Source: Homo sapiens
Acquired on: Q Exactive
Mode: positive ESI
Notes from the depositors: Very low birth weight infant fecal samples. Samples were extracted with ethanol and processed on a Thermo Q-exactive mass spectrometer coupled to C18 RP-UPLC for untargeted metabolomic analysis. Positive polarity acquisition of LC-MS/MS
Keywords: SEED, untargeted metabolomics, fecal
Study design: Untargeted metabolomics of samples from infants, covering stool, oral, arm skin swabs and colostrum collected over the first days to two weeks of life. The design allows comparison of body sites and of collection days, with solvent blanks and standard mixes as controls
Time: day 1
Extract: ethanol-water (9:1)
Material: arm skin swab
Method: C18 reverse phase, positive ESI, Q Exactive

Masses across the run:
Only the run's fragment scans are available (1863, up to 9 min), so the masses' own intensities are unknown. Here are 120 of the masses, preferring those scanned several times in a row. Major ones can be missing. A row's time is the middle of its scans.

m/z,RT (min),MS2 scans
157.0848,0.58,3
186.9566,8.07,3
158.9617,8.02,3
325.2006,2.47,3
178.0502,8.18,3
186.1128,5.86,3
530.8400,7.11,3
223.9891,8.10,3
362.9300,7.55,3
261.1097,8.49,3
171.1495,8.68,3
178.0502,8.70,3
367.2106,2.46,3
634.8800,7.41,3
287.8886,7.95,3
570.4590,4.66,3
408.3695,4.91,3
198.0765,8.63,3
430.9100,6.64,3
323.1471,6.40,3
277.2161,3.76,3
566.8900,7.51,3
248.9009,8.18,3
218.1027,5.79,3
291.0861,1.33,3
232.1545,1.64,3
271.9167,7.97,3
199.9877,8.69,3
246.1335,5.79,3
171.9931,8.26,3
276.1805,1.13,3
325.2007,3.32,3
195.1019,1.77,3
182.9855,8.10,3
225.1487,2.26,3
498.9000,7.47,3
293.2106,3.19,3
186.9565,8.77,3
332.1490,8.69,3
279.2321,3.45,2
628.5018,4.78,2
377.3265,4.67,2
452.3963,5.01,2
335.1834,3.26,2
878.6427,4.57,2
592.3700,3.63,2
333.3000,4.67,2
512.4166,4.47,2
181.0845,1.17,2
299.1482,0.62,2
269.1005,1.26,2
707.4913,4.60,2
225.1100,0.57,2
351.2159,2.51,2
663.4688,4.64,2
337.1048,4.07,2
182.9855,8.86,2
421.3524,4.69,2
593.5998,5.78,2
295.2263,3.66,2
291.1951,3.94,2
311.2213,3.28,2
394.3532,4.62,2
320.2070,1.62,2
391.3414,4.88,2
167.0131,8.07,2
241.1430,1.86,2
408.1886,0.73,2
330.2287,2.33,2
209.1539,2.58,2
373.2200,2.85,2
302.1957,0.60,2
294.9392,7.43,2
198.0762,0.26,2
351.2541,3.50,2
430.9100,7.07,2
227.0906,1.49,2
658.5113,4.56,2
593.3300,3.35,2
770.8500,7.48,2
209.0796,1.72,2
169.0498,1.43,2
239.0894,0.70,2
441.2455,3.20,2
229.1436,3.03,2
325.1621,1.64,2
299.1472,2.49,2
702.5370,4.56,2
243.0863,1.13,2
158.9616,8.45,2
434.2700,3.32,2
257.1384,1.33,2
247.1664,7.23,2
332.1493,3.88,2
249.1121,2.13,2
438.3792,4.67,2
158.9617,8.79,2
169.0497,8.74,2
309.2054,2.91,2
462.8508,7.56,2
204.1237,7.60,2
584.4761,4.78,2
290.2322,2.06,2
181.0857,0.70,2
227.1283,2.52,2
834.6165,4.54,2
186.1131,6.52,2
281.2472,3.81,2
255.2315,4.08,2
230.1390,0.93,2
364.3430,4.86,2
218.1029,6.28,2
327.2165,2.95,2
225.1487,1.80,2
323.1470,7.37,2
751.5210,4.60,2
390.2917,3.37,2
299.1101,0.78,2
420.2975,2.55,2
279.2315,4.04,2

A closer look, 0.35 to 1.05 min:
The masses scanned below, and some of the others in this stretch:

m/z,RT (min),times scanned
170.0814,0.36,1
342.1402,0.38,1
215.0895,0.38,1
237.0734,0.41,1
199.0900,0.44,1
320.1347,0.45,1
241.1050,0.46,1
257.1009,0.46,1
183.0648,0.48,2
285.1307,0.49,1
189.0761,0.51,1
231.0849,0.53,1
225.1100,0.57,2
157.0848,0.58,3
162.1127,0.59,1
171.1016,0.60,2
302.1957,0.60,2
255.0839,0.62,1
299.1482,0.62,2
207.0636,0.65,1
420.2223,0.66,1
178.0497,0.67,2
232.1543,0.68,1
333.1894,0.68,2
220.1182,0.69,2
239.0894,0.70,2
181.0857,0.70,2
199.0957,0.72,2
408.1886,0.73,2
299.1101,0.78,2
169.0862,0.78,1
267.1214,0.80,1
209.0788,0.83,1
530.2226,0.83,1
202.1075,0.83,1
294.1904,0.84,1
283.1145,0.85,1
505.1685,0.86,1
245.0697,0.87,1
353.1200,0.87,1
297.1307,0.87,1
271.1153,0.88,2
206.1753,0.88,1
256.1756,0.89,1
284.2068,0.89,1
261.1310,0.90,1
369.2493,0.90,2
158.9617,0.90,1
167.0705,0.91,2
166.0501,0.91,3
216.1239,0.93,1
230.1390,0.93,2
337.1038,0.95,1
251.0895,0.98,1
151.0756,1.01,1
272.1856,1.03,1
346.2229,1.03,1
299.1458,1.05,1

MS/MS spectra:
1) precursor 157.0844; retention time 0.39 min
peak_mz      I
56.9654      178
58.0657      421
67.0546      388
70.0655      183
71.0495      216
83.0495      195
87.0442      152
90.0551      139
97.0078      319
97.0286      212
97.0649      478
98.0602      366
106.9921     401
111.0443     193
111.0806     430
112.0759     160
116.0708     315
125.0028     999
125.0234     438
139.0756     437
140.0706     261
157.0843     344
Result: Low-mass fragments fit 116.0708 C5H10NO2+, 90.0551 C3H8NO2+, 87.0442 C4H7O2+, 67.0546 C5H7+. No confident formula. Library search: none.

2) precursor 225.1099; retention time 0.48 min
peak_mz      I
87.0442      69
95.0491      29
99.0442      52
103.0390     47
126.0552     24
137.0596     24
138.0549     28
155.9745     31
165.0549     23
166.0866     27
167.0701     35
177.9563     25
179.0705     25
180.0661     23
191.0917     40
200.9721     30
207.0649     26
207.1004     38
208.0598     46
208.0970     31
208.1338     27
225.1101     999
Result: Losses from the precursor: H2O to 207.1004. Low-mass fragments fit 103.0390 C4H7O3+, 87.0442 C4H7O2+. No confident formula. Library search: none.

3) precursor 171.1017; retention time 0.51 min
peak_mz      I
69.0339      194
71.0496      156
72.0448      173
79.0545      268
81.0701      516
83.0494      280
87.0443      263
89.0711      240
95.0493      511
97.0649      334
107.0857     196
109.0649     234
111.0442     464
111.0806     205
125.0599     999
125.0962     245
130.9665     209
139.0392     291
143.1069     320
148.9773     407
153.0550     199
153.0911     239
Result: C9H15O3+; most likely C9H14O3 as [M+H]+. No structure assigned.
Assigned peaks:
69.0339: C4H5O+
71.0496: C4H7O+
79.0545: C6H7+
81.0701: C6H9+
83.0494: C5H7O+
87.0443: C4H7O2+
95.0493: C6H7O+
97.0649: C6H9O+
107.0857: C8H11+
109.0649: C7H9O+
111.0442: C6H7O2+
111.0806: C7H11O+
125.0599: C7H9O2+
125.0962: C8H13O+
143.1069: C8H15O2+
153.0911: C9H13O2+

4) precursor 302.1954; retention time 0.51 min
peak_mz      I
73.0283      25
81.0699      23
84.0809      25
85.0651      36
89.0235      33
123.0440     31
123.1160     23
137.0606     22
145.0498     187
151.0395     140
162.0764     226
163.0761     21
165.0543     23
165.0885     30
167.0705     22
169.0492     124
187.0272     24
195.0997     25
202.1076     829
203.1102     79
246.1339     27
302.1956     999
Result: Best ion formula, uncertain: C15H28NO5+.
Structure candidates for C15H27NO5 [M+H]+, most likely first:
CC1(C)CC(O)CC(C)(C)N1CCOC(=O)CCC(=O)O, p=0.22
CC1(C)CC(O)CC(C)(C)N1CCOC(=O)CCOC=O, p=0.08
other, p=0.70
Assigned peaks:
85.0651: C5H9O+
89.0235: C3H5O3+
145.0498: C6H9O4+
151.0395: C8H7O3+
162.0764: C6H12NO4+
202.1076: C9H16NO4+
302.1956: C15H28NO5+ (precursor)

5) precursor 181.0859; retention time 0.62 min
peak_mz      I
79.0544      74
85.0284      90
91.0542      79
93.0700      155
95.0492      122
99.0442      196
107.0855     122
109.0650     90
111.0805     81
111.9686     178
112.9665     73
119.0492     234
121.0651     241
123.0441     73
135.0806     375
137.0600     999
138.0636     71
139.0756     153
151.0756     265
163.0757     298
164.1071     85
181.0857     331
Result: Ion formula C10H13O3+; adduct and structure open.
Assigned peaks:
79.0544: C6H7+
85.0284: C4H5O2+
91.0542: C7H7+
93.0700: C7H9+
95.0492: C6H7O+
99.0442: C5H7O2+
107.0855: C8H11+
109.0650: C7H9O+
111.0805: C7H11O+
119.0492: C8H7O+
121.0651: C8H9O+
123.0441: C7H7O2+
135.0806: C9H11O+
137.0600: C8H9O2+
139.0756: C8H11O2+
151.0756: C9H11O2+
163.0757: C10H11O2+
181.0857: C10H13O3+ (precursor)

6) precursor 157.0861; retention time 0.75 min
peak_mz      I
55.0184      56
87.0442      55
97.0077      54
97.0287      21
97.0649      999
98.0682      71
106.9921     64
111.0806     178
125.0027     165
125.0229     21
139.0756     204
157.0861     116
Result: Ion formula C8H13O3+; adduct and structure open.
Assigned peaks:
55.0184: C3H3O+
87.0442: C4H7O2+
97.0649: C6H9O+
111.0806: C7H11O+
139.0756: C8H11O2+
157.0861: C8H13O3+ (precursor)

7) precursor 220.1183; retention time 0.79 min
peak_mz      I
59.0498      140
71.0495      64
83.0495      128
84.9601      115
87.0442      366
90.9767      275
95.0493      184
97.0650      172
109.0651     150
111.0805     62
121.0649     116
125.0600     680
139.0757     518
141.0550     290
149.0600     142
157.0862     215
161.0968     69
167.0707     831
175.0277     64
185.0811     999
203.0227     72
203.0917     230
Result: C9H18NO5+; most likely C9H14O5 as [M+NH4]+. No structure assigned.
Assigned peaks:
59.0498: C3H7O+
71.0495: C4H7O+
83.0495: C5H7O+
87.0442: C4H7O2+
95.0493: C6H7O+
97.0650: C6H9O+
109.0651: C7H9O+
111.0805: C7H11O+
121.0649: C8H9O+
125.0600: C7H9O2+
139.0757: C8H11O2+
141.0550: C7H9O3+
149.0600: C9H9O2+
157.0862: C8H13O3+
167.0707: C9H11O3+
185.0811: C9H13O4+
203.0917: C9H15O5+

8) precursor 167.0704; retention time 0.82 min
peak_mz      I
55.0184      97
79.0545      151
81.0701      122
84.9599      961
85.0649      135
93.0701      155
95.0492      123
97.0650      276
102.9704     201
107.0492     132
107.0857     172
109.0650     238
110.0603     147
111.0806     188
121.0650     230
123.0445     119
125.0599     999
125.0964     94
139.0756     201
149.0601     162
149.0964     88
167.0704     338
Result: Ion formula C9H11O3+; adduct and structure open.
Assigned peaks:
55.0184: C3H3O+
79.0545: C6H7+
81.0701: C6H9+
85.0649: C5H9O+
93.0701: C7H9+
95.0492: C6H7O+
97.0650: C6H9O+
107.0492: C7H7O+
109.0650: C7H9O+
111.0806: C7H11O+
121.0650: C8H9O+
123.0445: C7H7O2+
125.0599: C7H9O2+
139.0756: C8H11O2+
149.0601: C9H9O2+
167.0704: C9H11O3+ (precursor)

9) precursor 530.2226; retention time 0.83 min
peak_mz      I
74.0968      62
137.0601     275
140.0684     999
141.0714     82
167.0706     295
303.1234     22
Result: Ion formula C24H36NO12+; adduct and structure open. A better scan would help confirm this. Some main peaks are unassigned, so the spectrum may be mixed.

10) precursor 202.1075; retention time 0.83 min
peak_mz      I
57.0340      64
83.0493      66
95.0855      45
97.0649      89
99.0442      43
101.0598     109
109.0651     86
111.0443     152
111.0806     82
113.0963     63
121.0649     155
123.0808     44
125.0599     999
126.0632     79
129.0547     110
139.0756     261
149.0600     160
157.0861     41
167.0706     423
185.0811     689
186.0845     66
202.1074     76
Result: Ion formula C9H16NO4+; adduct and structure open.
Assigned peaks:
57.0340: C3H5O+
83.0493: C5H7O+
95.0855: C7H11+
97.0649: C6H9O+
99.0442: C5H7O2+
101.0598: C5H9O2+
109.0651: C7H9O+
111.0443: C6H7O2+
111.0806: C7H11O+
113.0963: C7H13O+
121.0649: C8H9O+
125.0599: C7H9O2+
129.0547: C6H9O3+
139.0756: C8H11O2+
149.0600: C9H9O2+
157.0861: C8H13O3+
167.0706: C9H11O3+
185.0811: C9H13O4+
202.1074: C9H16NO4+ (precursor)

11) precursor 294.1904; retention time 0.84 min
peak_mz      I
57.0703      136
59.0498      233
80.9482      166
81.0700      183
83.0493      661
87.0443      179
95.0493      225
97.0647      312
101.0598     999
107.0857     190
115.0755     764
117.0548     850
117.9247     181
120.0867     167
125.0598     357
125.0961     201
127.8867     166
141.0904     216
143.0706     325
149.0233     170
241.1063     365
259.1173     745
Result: Low-mass fragments fit 117.0548 C5H9O3+, 107.0857 C8H11+, 87.0443 C4H7O2+, 81.0700 C6H9+, 59.0498 C3H7O+, 57.0703 C4H9+. Tentative formulas, best first: C13H28NO6+, score 0.37. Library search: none.

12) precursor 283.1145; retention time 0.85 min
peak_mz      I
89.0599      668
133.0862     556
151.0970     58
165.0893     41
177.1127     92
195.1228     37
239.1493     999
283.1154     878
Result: Best ion formula, uncertain: C12H20NaO6+.
Assigned peaks:
89.0599: C4H9O2+
133.0862: C6H13O3+
151.0970: C6H15O4+
165.0893: C8H14NaO2+
177.1127: C8H17O4+
283.1154: C12H20NaO6+ (precursor)

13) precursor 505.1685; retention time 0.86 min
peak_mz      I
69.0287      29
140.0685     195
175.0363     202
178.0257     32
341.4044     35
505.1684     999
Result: Ion formula C23H30NaO11+; adduct and structure open. A better scan would help confirm this.

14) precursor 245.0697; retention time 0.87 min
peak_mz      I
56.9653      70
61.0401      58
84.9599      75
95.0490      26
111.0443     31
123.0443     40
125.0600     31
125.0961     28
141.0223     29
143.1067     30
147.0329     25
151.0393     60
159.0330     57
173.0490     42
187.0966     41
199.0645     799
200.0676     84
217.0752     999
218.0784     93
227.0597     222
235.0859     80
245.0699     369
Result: Reads as metal adduct ion.

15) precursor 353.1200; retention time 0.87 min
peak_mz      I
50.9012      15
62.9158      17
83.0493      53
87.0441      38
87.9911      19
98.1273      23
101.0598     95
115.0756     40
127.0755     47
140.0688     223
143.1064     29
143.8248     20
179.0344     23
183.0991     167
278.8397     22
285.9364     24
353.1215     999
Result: Best ion formula, uncertain: C15H22NaO8+. A better scan would help confirm this.
Assigned peaks:
83.0493: C5H7O+
87.0441: C4H7O2+
101.0598: C5H9O2+
115.0756: C6H11O2+
127.0755: C7H11O2+
143.1064: C8H15O2+
179.0344: C9H7O4+
183.0991: C8H16NaO3+
353.1215: C15H22NaO8+ (precursor)

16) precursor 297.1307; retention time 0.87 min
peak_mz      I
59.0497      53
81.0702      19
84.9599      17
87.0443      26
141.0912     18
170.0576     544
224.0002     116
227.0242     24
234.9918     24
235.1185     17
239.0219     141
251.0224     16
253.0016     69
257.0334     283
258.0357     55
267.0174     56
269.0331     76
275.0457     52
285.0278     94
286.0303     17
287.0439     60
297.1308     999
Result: Best ion formula, uncertain: C13H22NaO6+. This ion alone may not settle the call.

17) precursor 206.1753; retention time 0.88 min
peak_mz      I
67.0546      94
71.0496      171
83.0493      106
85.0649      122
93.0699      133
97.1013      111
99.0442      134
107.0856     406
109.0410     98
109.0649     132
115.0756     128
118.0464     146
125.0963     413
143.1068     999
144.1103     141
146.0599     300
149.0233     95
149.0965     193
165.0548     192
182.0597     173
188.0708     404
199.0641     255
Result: C10H24NO3+; most likely C10H20O3 as [M+NH4]+. No structure assigned.
Assigned peaks:
67.0546: C5H7+
71.0496: C4H7O+
83.0493: C5H7O+
85.0649: C5H9O+
93.0699: C7H9+
97.1013: C7H13+
99.0442: C5H7O2+
107.0856: C8H11+
109.0649: C7H9O+
125.0963: C8H13O+
143.1068: C8H15O2+

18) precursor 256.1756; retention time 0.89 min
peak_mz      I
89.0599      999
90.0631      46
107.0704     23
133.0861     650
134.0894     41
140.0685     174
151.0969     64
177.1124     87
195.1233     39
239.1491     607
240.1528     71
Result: pentaethylene glycol, OCCOCCOCCOCCOCCO; C10H22O6, [M+NH4]+. No standard was run. Likely class: Organooxygen compounds.
Structure candidates for C10H22O6 [M+NH4]+, most likely first:
pentaethylene glycol, OCCOCCOCCOCCOCCO, p=0.90
other, p=0.10
Assigned peaks:
89.0599: C4H9O2+
133.0861: C6H13O3+
151.0969: C6H15O4+
177.1124: C8H17O4+
239.1491: C10H23O6+

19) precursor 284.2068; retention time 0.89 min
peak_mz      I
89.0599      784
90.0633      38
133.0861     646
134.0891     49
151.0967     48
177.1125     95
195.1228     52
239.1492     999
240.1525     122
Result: [M+NH4]+ of C12H26O6; best candidate, uncertain: 3,6,9,12,15-Pentaoxaheptadecan-1-ol, CCOCCOCCOCCOCCOCCO. Likely class: Organooxygen compounds.
Structure candidates for C12H26O6 [M+NH4]+, most likely first:
3,6,9,12,15-Pentaoxaheptadecan-1-ol, CCOCCOCCOCCOCCOCCO, p=0.55
other, p=0.45
Assigned peaks:
89.0599: C4H9O2+
133.0861: C6H13O3+
151.0967: C6H15O4+
195.1228: C8H19O5+
239.1492: C10H23O6+

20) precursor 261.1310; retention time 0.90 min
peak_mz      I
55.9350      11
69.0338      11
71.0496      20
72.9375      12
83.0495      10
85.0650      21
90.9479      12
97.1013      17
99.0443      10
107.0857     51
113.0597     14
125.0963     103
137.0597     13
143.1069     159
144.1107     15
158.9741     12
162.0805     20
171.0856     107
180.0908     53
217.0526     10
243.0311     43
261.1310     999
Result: Appears at about the same time as scan 18, and together they fit one molecule, C10H22O6, as [M+NH4]+ there and [M+Na]+ here. [M+Na]+ of C10H22O6; best candidate, uncertain: pentaethylene glycol, OCCOCCOCCOCCOCCO. This ion alone may not settle the call.
Assigned peaks:
69.0338: C4H5O+
71.0496: C4H7O+
83.0495: C5H7O+
85.0650: C5H9O+
97.1013: C7H13+
99.0443: C5H7O2+
107.0857: C8H11+
113.0597: C6H9O2+
125.0963: C8H13O+
137.0597: C8H9O2+
143.1069: C8H15O2+
261.1310: C10H22NaO6+ (precursor)

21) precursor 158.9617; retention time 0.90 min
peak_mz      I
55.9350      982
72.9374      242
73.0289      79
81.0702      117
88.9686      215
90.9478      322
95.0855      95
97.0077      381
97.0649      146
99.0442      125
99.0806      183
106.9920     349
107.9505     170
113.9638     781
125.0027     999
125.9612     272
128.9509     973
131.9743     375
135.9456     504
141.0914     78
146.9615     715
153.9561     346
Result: Reads as salt cluster ion.

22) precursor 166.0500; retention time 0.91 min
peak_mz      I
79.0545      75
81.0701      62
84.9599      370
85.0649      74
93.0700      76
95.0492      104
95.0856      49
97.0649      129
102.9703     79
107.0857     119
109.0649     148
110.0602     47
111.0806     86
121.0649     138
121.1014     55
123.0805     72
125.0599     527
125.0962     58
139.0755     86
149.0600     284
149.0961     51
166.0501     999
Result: Best ion formula, uncertain: C8H8NO3+. Some main peaks are unassigned, so the spectrum may be mixed.

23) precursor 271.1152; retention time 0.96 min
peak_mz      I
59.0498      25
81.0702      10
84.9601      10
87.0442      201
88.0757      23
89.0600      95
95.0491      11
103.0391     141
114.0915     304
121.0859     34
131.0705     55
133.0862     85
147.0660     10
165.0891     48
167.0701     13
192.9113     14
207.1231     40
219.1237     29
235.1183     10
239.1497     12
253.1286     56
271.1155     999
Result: C11H20NaO6+; most likely C11H20O6 as [M+Na]+. No structure assigned. A better scan would help confirm this.
Assigned peaks:
59.0498: C3H7O+
87.0442: C4H7O2+
89.0600: C4H9O2+
103.0391: C4H7O3+
121.0859: C5H13O3+
131.0705: C6H11O3+
133.0862: C6H13O3+
165.0891: C8H14NaO2+
167.0701: C9H11O3+
207.1231: C9H19O5+
219.1237: C10H19O5+
271.1155: C11H20NaO6+ (precursor)

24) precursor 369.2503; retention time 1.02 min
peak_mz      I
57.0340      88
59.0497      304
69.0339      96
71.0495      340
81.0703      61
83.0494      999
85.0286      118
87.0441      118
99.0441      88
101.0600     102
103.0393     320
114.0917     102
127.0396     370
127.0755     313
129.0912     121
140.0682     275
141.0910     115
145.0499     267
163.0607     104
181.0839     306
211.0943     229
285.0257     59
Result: Low-mass fragments fit 127.0396 C6H7O3+, 103.0393 C4H7O3+, 87.0441 C4H7O2+, 85.0286 C4H5O2+, 81.0703 C6H9+, 69.0339 C4H5O+, 59.0497 C3H7O+, 57.0340 C3H5O+. No confident formula. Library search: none.

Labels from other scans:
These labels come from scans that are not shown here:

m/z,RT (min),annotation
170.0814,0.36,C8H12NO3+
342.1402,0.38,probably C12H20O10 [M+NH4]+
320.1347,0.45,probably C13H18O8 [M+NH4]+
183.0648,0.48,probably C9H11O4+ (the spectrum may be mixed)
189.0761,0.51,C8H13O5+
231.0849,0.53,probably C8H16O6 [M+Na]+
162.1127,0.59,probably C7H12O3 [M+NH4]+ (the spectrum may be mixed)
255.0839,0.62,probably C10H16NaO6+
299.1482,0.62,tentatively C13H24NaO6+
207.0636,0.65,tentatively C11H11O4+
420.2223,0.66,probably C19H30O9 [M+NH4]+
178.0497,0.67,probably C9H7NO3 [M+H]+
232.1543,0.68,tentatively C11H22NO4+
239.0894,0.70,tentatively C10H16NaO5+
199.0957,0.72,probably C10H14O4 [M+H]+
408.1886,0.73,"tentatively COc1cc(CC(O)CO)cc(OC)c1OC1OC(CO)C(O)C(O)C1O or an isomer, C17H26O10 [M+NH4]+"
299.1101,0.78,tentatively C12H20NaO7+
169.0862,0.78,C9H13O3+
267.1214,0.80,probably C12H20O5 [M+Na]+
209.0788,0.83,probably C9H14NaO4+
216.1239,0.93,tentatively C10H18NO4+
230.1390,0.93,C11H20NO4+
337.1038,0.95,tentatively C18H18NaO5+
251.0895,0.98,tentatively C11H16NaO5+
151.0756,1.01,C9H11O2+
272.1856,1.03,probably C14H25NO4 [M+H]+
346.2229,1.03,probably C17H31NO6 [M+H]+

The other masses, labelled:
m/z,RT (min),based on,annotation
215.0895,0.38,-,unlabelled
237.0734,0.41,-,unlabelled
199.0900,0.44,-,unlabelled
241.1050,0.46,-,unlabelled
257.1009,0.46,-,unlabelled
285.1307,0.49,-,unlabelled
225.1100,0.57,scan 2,unlabelled
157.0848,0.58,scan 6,C8H13O3+
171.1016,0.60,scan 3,probably C9H14O3 [M+H]+
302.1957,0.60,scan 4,tentatively C15H28NO5+
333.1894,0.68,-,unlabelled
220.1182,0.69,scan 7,probably C9H14O5 [M+NH4]+
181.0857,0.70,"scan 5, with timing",probably [M+H-H2O]+ of the molecule that gives 199.0957 (C10H14O4)
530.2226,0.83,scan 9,probably C24H36NO12+ (the spectrum may be mixed)
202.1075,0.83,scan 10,C9H16NO4+
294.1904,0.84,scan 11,unlabelled
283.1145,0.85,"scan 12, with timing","tentatively C12H20NaO6+, though it may just be [M+2Na-H]+ of the molecule that gives 256.1756 (pentaethylene glycol), usually a lab contaminant"
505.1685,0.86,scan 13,probably C23H30NaO11+
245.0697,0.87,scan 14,probably a metal adduct ion
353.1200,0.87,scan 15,tentatively C15H22NaO8+
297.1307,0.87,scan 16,tentatively C13H22NaO6+
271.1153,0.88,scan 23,probably C11H20O6 [M+Na]+
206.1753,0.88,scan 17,probably C10H20O3 [M+NH4]+
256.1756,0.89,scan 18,"pentaethylene glycol, C10H22O6 [M+NH4]+, usually a lab contaminant"
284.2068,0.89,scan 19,"tentatively 3,6,9,12,15-Pentaoxaheptadecan-1-ol, C12H26O6 [M+NH4]+, usually a lab contaminant"
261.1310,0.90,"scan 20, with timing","probably [M+Na]+ of the molecule that gives 256.1756 (pentaethylene glycol), usually a lab contaminant"
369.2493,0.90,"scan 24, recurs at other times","unlabelled (perhaps background, or a peak's tail)"
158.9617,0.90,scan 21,probably a salt cluster ion
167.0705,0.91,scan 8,C9H11O3+
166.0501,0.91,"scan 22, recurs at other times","tentatively C8H8NO3+ (the spectrum may be mixed) (perhaps background, or a peak's tail)"
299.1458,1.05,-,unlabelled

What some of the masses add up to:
- At 0.72 min, 2 masses probably come from one molecule, C10H14O4: 199.0957 [M+H]+ and 181.0857 [M+H-H2O]+.
- At 0.89 min, 2 masses probably come from one molecule, pentaethylene glycol (C10H22O6), usually a lab contaminant: 256.1756 [M+NH4]+ and 261.1310 [M+Na]+.